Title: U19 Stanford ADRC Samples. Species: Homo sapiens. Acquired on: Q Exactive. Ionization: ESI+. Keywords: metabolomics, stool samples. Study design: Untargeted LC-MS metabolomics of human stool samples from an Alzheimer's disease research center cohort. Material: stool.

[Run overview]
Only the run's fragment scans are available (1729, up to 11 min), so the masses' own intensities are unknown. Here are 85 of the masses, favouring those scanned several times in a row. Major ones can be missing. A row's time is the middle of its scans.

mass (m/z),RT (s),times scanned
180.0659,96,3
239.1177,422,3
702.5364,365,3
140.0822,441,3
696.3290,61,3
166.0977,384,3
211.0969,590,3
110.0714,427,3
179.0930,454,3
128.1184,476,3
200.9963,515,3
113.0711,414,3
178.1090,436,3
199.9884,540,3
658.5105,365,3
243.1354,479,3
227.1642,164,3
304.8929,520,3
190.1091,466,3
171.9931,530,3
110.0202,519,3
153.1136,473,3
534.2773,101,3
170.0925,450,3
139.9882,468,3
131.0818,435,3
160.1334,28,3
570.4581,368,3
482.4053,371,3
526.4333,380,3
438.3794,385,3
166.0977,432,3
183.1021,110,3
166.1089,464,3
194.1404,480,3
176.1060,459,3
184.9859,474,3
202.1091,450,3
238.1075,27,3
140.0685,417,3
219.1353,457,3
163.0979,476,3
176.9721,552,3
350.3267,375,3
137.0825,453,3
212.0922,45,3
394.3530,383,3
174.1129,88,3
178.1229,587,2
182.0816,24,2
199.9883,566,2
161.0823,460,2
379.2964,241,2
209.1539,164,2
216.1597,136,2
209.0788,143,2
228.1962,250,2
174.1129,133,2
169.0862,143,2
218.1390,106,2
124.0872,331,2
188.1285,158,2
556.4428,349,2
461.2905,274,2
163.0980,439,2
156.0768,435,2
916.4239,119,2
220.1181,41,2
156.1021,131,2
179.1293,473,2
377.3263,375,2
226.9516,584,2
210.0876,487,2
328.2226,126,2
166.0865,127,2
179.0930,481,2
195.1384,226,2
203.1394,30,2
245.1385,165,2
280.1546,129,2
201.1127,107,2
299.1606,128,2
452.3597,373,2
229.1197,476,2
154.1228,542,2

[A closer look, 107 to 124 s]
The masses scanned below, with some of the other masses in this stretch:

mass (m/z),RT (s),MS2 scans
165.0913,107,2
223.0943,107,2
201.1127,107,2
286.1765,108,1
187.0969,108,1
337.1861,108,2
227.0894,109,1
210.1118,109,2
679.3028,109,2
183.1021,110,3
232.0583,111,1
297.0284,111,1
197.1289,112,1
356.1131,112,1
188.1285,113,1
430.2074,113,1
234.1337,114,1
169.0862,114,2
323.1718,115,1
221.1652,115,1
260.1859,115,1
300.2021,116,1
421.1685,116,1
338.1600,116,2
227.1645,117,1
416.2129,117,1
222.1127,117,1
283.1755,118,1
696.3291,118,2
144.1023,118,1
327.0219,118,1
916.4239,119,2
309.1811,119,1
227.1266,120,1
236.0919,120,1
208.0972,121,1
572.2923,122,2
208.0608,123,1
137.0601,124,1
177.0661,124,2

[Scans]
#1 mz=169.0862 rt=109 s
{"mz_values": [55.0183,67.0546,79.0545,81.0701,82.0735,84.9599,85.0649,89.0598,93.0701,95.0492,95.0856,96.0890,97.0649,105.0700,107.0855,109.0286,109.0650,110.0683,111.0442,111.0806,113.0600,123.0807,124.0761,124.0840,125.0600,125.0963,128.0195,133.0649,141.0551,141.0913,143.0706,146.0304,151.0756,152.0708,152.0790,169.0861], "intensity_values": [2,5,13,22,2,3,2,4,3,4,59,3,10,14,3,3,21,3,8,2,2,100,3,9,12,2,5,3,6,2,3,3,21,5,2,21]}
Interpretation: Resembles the [M+H]+ spectrum of Terrein (CCCC1CC(=O)C(=O)C1=O, m/z 155.0703); the precursor differs by +CH2. So [M+H]+ of C9H12O3. The link is tentative.
Fragment ions:
55.0183: C3H3O+
67.0546: C5H7+
79.0545: C6H7+ (loss of C3H6O3)
81.0701: C6H9+ (loss of C3H4O3)
85.0649: C5H9O+ (loss of C4H4O2)
93.0701: C7H9+ (loss of C2H4O3)
95.0492: C6H7O+ (loss of C3H6O2)
95.0856: C7H11+ (loss of C2H2O3)
97.0649: C6H9O+ (loss of C3H4O2)
105.0700: C8H9+ (loss of CH2O2 + H2O)
107.0855: C8H11+ (loss of CH2O3)
109.0286: C6H5O2+ (loss of C3H8O)
109.0650: C7H9O+ (loss of C2H4O2)
111.0442: C6H7O2+ (loss of C3H6O)
111.0806: C7H11O+ (loss of C2H2O2)
123.0807: C8H11O+ (loss of CH2O2)
125.0600: C7H9O2+ (loss of C2H4O)
133.0649: C9H9O+ (loss of 2 H2O)
141.0913: C8H13O2+ (loss of CO)
151.0756: C9H11O2+ (loss of H2O)
169.0861: C9H13O3+ precursor

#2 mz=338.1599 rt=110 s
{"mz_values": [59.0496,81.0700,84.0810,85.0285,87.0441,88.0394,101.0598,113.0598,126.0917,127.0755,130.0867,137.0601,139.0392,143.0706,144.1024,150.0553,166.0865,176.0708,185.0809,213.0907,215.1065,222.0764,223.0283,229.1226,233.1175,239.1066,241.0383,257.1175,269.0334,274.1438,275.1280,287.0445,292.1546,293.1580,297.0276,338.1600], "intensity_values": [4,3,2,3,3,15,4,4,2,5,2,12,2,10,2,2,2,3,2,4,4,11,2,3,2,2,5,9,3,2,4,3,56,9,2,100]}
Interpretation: C17H24NO6+; most likely C17H23NO6 as [M+H]+. No structure assigned. Confidence 0.90.
Fragment ions:
59.0496: C3H7O+
81.0700: C6H9+
85.0285: C4H5O2+
87.0441: C4H7O2+
88.0394: C3H6NO2+
101.0598: C5H9O2+
113.0598: C6H9O2+
127.0755: C7H11O2+
137.0601: C8H9O2+
139.0392: C7H7O3+
143.0706: C7H11O3+
176.0708: C10H10NO2+
213.0907: C14H13O2+
215.1065: C14H15O2+
222.0764: C11H12NO4+
229.1226: C15H17O2+
257.1175: C16H17O3+
274.1438: C16H20NO3+ (loss of CH2O2 + H2O)
275.1280: C16H19O4+ (loss of CH5NO2)
292.1546: C16H22NO4+ (loss of CH2O2)
338.1600: C17H24NO6+ precursor

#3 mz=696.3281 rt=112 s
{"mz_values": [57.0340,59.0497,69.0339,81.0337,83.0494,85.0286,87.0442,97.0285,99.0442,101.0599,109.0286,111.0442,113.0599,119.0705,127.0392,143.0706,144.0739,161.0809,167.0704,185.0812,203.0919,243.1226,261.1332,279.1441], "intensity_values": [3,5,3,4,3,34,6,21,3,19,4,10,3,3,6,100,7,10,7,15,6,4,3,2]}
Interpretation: Best ion formula, uncertain: C27H54NO19+. Confidence 0.67.
Fragment ions:
59.0497: C3H7O+
81.0337: C5H5O+
85.0286: C4H5O2+
87.0442: C4H7O2+
97.0285: C5H5O2+
101.0599: C5H9O2+
111.0442: C6H7O2+
127.0392: C6H7O3+
143.0706: C7H11O3+
161.0809: C7H13O4+
167.0704: C9H11O3+
185.0812: C9H13O4+
203.0919: C9H15O5+
243.1226: C12H19O5+

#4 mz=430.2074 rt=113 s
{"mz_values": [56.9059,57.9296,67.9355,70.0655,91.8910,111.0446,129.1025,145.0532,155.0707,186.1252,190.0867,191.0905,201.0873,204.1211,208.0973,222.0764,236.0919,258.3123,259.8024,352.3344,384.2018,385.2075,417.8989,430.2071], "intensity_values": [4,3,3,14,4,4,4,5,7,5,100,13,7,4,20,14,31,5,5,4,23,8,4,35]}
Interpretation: Losses from the precursor: CH2O2 to 384.2018. Fragments with one fitting formula: 155.0707 C8H11O3+, 70.0655 C4H8N+.

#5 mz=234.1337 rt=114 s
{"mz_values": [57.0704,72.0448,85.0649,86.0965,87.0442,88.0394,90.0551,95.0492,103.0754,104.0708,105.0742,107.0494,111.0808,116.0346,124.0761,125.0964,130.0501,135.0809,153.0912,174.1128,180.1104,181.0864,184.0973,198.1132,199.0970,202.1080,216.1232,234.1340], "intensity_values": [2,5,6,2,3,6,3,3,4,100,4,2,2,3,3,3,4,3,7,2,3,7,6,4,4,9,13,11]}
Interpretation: Tentatively Methyl pantothenate, COC(=O)CCNC(=O)C(O)C(C)(C)CO (C10H19NO5, [M+H]+). Confidence 0.63. Likely class: Carboxylic acids and derivatives.
Structure candidates for C10H19NO5 [M+H]+, most likely first:
Methyl pantothenate, COC(=O)CCNC(=O)C(O)C(C)(C)CO, p=0.63
none of these, p=0.37
Fragment ions:
72.0448: C3H6NO+
85.0649: C5H9O+
88.0394: C3H6NO2+
104.0708: C4H10NO2+
130.0501: C5H8NO3+
153.0912: C9H13O2+
181.0864: C10H13O3+ (loss of 2 H2O + NH3)
184.0973: C9H14NO3+
198.1132: C10H16NO3+ (loss of 2 H2O)
202.1080: C9H16NO4+ (loss of CH4O)
216.1232: C10H18NO4+ (loss of H2O)
234.1340: C10H20NO5+ precursor

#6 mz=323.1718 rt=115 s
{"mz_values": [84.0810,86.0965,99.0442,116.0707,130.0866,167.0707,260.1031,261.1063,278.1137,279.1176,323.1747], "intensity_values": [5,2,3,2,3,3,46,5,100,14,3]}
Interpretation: Losses from the precursor: C2H7N to 278.1137. Tentative formulas, best first: C15H23N4O4+, score 0.27.

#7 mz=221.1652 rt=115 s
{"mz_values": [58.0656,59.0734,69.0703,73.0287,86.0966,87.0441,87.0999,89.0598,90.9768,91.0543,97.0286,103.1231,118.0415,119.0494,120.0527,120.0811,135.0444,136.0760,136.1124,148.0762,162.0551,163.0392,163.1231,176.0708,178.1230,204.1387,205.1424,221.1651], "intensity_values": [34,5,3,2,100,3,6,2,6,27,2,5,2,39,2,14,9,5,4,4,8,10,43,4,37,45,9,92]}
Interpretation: C13H21N2O+; most likely C13H20N2O as [M+H]+. No structure assigned. Confidence 0.94. Likely class: Benzene and substituted derivatives.
Structure candidates for C13H20N2O [M+H]+, most likely first:
N-(5-aminopentyl)-2-phenylacetamide, NCCCCCNC(=O)Cc1ccccc1 (in silico), p=0.20
none of these, p=0.80
Fragment ions:
58.0656: C3H8N+
86.0966: C5H12N+
91.0543: C7H7+
103.1231: C5H15N2+
119.0494: C8H7O+
120.0811: C8H10N+
136.0760: C8H10NO+ (loss of C5H11N)
136.1124: C9H14N+ (loss of C4H7NO)
148.0762: C9H10NO+ (loss of C4H11N)
163.1231: C10H15N2+ (loss of C3H6O)
178.1230: C11H16NO+ (loss of C2H5N)
204.1387: C13H18NO+ (loss of NH3)
221.1651: C13H21N2O+ precursor

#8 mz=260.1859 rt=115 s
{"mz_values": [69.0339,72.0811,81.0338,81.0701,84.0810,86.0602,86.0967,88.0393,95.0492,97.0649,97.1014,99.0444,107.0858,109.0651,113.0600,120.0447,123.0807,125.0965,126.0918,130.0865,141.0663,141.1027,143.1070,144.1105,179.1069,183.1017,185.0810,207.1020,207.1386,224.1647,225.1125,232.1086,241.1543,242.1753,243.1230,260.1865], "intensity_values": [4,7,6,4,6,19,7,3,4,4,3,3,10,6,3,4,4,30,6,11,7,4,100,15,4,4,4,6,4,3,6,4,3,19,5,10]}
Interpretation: Ion formula C13H26NO4+; adduct and structure open. Confidence 0.99.
Fragment ions:
69.0339: C4H5O+
81.0338: C5H5O+
81.0701: C6H9+
95.0492: C6H7O+
107.0858: C8H11+
109.0651: C7H9O+
123.0807: C8H11O+
125.0965: C8H13O+
143.1070: C8H15O2+
179.1069: C11H15O2+
207.1386: C13H19O2+ (loss of 2 H2O + NH3)
242.1753: C13H24NO3+ (loss of H2O)
260.1865: C13H26NO4+ precursor

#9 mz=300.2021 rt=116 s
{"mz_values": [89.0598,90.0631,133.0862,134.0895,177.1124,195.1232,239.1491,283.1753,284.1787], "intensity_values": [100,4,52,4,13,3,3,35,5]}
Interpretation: Best structure, with high confidence: Hexaethylene glycol, OCCOCCOCCOCCOCCOCCO (C12H26O7, [M+NH4]+). Confidence 0.94. Likely class: Organooxygen compounds.
Structure candidates for C12H26O7 [M+NH4]+, most likely first:
Hexaethylene glycol, OCCOCCOCCOCCOCCOCCO, p=0.94
none of these, p=0.06
Fragment ions:
89.0598: C4H9O2+ (*CCOCCO)
133.0862: C6H13O3+ (*CCOCCOCCO)
283.1753: C12H27O7+ (loss of NH3)

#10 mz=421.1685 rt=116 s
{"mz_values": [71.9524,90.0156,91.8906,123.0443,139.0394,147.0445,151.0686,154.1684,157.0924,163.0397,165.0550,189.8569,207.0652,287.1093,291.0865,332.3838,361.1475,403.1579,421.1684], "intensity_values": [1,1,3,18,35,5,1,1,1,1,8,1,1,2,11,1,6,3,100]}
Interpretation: C16H30NaO11+; most likely C16H30O11 as [M+Na]+. No structure assigned. Confidence 0.82. Likely class: Organooxygen compounds. This ion alone may not settle the call.
Fragment ions:
123.0443: C7H7O2+
139.0394: C7H7O3+
147.0445: C9H7O2+
165.0550: C9H9O3+
361.1475: C14H26NaO9+ (loss of C2H4O2)
403.1579: C16H28NaO10+ (loss of H2O)
421.1684: C16H30NaO11+ precursor

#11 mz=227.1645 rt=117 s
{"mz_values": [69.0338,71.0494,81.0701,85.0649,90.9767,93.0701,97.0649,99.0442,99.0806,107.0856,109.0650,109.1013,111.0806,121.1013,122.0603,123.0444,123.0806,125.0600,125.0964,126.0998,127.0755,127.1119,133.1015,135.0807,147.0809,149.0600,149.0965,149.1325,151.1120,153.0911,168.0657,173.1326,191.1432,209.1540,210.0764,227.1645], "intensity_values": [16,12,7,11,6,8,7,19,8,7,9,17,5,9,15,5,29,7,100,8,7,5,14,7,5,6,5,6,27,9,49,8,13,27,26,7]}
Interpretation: C13H23O3+; most likely C13H22O3 as [M+H]+. No structure assigned. Confidence 0.96.
Fragment ions:
69.0338: C4H5O+
71.0494: C4H7O+
81.0701: C6H9+
85.0649: C5H9O+
93.0701: C7H9+
97.0649: C6H9O+
99.0442: C5H7O2+
99.0806: C6H11O+
107.0856: C8H11+
109.0650: C7H9O+
109.1013: C8H13+
111.0806: C7H11O+
121.1013: C9H13+
123.0444: C7H7O2+
123.0806: C8H11O+
125.0600: C7H9O2+
125.0964: C8H13O+
127.0755: C7H11O2+
127.1119: C8H15O+
133.1015: C10H13+
147.0809: C10H11O+
149.0965: C10H13O+
149.1325: C11H17+ (loss of C2H6O3)
151.1120: C10H15O+ (loss of C3H8O2)
153.0911: C9H13O2+ (loss of C4H10O)
173.1326: C13H17+ (loss of 3 H2O)
191.1432: C13H19O+ (loss of 2 H2O)
209.1540: C13H21O2+ (loss of H2O)
227.1645: C13H23O3+ precursor

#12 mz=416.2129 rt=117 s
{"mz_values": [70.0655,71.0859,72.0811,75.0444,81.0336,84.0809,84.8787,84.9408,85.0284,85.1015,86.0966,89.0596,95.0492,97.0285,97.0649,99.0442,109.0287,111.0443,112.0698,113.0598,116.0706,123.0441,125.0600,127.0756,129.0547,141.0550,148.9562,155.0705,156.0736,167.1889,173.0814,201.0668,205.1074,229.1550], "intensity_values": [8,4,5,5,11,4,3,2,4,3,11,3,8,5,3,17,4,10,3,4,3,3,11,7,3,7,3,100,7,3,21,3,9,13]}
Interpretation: Appears at about the same time as scan 10, and together they fit one molecule, C16H30O11, as [M+Na]+ there and [M+NH4]+ here. So this ion is probably C16H34NO11+.
Fragment ions:
75.0444: C3H7O2+
81.0336: C5H5O+
85.0284: C4H5O2+
95.0492: C6H7O+
97.0285: C5H5O2+
99.0442: C5H7O2+
111.0443: C6H7O2+
113.0598: C6H9O2+
125.0600: C7H9O2+
127.0756: C7H11O2+
141.0550: C7H9O3+
155.0705: C8H11O3+
173.0814: C8H13O4+
205.1074: C9H17O5+

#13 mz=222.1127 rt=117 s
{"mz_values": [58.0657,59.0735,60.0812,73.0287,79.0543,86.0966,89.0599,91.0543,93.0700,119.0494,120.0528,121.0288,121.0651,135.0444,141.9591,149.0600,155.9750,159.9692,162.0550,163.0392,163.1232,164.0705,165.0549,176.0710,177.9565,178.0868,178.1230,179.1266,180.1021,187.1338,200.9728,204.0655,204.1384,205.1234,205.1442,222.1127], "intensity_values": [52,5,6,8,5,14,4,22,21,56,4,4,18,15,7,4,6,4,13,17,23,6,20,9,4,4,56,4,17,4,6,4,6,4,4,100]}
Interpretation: Ion formula C12H16NO3+; adduct and structure open. Confidence 1.00.
Fragment ions:
58.0657: C3H8N+
60.0812: C3H10N+
73.0287: C3H5O2+
79.0543: C6H7+
86.0966: C5H12N+
91.0543: C7H7+
93.0700: C7H9+
119.0494: C8H7O+
121.0288: C7H5O2+
121.0651: C8H9O+
135.0444: C8H7O2+ (loss of C4H9NO)
149.0600: C9H9O2+ (loss of C3H7NO)
162.0550: C9H8NO2+ (loss of C3H8O)
163.0392: C9H7O3+ (loss of C3H9N)
164.0705: C9H10NO2+ (loss of C3H6O)
165.0549: C9H9O3+ (loss of C3H7N)
176.0710: C10H10NO2+ (loss of C2H6O)
178.0868: C10H12NO2+ (loss of C2H4O)
178.1230: C11H16NO+ (loss of CO2)
180.1021: C10H14NO2+ (loss of C2H2O)
222.1127: C12H16NO3+ precursor

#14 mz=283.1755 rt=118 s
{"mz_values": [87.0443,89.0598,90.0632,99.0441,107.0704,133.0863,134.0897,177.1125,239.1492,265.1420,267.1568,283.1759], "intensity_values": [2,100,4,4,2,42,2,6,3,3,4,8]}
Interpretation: Comes out with scan 9, and the two masses fit one molecule, C12H26O7, as [M+NH4]+ there and [M+H]+ here. Neutral formula C12H26O7 ([M+H]+); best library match Hexaethylene glycol, SMILES C(COCCOCCOCCOCCO)OCCO. Class: Organooxygen compounds.
Fragment ions:
87.0443: C4H7O2+
89.0598: C4H9O2+ (*CCOCCO)
133.0863: C6H13O3+ (*CCOCCOCCO)
177.1125: C8H17O4+ (*CCOCCOCCOCCO)
239.1492: C10H23O6+ (loss of C2H4O)
283.1759: C12H27O7+ precursor

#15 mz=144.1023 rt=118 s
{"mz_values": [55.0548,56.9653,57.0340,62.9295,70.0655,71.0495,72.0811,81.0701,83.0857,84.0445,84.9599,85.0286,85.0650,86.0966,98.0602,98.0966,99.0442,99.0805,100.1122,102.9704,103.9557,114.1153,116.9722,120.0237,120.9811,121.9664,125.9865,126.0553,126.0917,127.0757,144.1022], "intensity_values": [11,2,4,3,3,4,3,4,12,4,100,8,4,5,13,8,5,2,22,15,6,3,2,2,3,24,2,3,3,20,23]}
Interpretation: Best ion formula, uncertain: C7H14NO2+. Much of the strong signal is not assigned to this ion.

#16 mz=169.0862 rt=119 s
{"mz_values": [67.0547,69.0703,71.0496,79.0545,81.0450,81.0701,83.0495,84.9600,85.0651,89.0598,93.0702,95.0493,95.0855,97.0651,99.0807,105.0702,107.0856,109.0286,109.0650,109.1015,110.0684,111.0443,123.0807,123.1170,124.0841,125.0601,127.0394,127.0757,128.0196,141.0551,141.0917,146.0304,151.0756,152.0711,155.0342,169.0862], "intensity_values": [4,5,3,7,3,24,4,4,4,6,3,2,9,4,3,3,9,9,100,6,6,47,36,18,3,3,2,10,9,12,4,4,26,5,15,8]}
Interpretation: Ion formula C9H13O3+; adduct and structure open. Confidence 1.00.
Structure candidates for C9H12O3 [M+H]+, most likely first:
3-methyl-2-(3-oxobutyl)-2H-furan-5-one, CC(=O)CCC1OC(=O)C=C1C, p=0.09
Epoxyoxophorone, CC1(C)CC(=O)C2OC2(C)C1=O, p=0.04
2-(3-oxobutyl)cyclopentane-1,3-dione, CC(=O)CCC1C(=O)CCC1=O, p=0.03
CC(=O)CCC1=C(C)COC1=O (in silico), p=0.03
none of these, p=0.81
Fragment ions:
67.0547: C5H7+
69.0703: C5H9+
79.0545: C6H7+ (loss of C3H6O3)
81.0701: C6H9+ (loss of C3H4O3)
89.0598: C4H9O2+ (loss of C5H4O)
95.0855: C7H11+ (loss of C2H2O3)
97.0651: C6H9O+ (loss of C3H4O2)
107.0856: C8H11+ (loss of CH2O3)
109.0286: C6H5O2+ (loss of C3H8O)
109.0650: C7H9O+ (loss of C2H4O2)
111.0443: C6H7O2+ (loss of C3H6O)
123.0807: C8H11O+ (loss of CH2O2)
127.0757: C7H11O2+ (loss of C2H2O)
141.0551: C7H9O3+ (loss of C2H4)
151.0756: C9H11O2+ (loss of H2O)
169.0862: C9H13O3+ precursor

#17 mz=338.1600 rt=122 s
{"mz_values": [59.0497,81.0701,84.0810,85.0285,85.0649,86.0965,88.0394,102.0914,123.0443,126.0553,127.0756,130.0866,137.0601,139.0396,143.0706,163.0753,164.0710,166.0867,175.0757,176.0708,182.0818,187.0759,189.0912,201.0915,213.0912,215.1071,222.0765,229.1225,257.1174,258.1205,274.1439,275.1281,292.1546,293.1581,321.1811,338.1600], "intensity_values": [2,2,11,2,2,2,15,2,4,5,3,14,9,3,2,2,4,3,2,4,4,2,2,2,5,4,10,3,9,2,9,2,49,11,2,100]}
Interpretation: C17H24NO6+; most likely C17H23NO6 as [M+H]+. No structure assigned. Confidence 0.90.
Fragment ions:
59.0497: C3H7O+
81.0701: C6H9+
84.0810: C5H10N+
85.0285: C4H5O2+
85.0649: C5H9O+
88.0394: C3H6NO2+
102.0914: C5H12NO+
123.0443: C7H7O2+
126.0553: C6H8NO2+
127.0756: C7H11O2+
130.0866: C6H12NO2+
137.0601: C8H9O2+
139.0396: C7H7O3+
143.0706: C7H11O3+
164.0710: C9H10NO2+
166.0867: C9H12NO2+
176.0708: C10H10NO2+
182.0818: C9H12NO3+
187.0759: C12H11O2+
213.0912: C14H13O2+
215.1071: C14H15O2+
222.0765: C11H12NO4+
229.1225: C15H17O2+
257.1174: C16H17O3+
274.1439: C16H20NO3+ (loss of CH2O2 + H2O)
275.1281: C16H19O4+ (loss of CH5NO2)
292.1546: C16H22NO4+ (loss of CH2O2)
338.1600: C17H24NO6+ precursor

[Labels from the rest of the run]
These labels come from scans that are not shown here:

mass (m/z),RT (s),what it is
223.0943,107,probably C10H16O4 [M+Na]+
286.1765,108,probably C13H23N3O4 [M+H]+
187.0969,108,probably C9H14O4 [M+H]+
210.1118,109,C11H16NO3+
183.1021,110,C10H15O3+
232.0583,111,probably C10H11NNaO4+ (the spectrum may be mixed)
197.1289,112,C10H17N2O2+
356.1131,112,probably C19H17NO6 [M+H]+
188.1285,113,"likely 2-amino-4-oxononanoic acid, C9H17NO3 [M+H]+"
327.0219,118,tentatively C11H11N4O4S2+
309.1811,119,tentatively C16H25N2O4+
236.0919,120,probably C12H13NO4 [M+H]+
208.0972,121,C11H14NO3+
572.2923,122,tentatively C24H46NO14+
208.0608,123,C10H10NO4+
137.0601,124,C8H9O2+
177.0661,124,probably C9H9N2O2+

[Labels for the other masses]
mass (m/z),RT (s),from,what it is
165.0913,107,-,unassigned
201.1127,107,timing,probably [M+H]+ of the molecule that gives 223.0943 (C10H16O4)
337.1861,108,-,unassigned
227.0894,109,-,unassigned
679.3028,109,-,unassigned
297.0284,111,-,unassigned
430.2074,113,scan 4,unassigned
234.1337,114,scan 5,"tentatively Methyl pantothenate, C10H19NO5 [M+H]+"
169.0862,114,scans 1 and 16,probably C9H12O3 [M+H]+
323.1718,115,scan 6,unassigned
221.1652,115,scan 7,probably C13H20N2O [M+H]+
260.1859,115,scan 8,C13H26NO4+
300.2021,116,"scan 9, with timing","probably [M+NH4]+ of the molecule that gives 283.1755 (putatively Hexaethylene glycol), usually a lab contaminant"
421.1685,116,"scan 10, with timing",probably [M+Na]+ of the molecule that gives 416.2129 (C16H30O11)
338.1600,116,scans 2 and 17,probably C17H23NO6 [M+H]+
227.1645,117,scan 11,probably C13H22O3 [M+H]+
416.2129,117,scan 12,probably C16H30O11 [M+NH4]+
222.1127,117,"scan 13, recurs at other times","C12H16NO3+ (perhaps background, or a peak's tail)"
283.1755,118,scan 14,"putatively Hexaethylene glycol, C12H26O7 [M+H]+, usually a lab contaminant"
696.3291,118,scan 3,tentatively C27H54NO19+
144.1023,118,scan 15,tentatively C7H14NO2+ (the spectrum may be mixed)
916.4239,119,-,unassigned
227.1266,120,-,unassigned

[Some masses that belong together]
- At 107 s, 2 masses probably come from one molecule, C10H16O4: 223.0943 [M+Na]+ and 201.1127 [M+H]+.
- At 117 s, 2 masses probably come from one molecule, C16H30O11: 416.2129 [M+NH4]+ and 421.1685 [M+Na]+.
- At 118 s, 2 masses probably come from one molecule, putatively Hexaethylene glycol (C12H26O7), usually a lab contaminant: 283.1755 [M+H]+ and 300.2021 [M+NH4]+.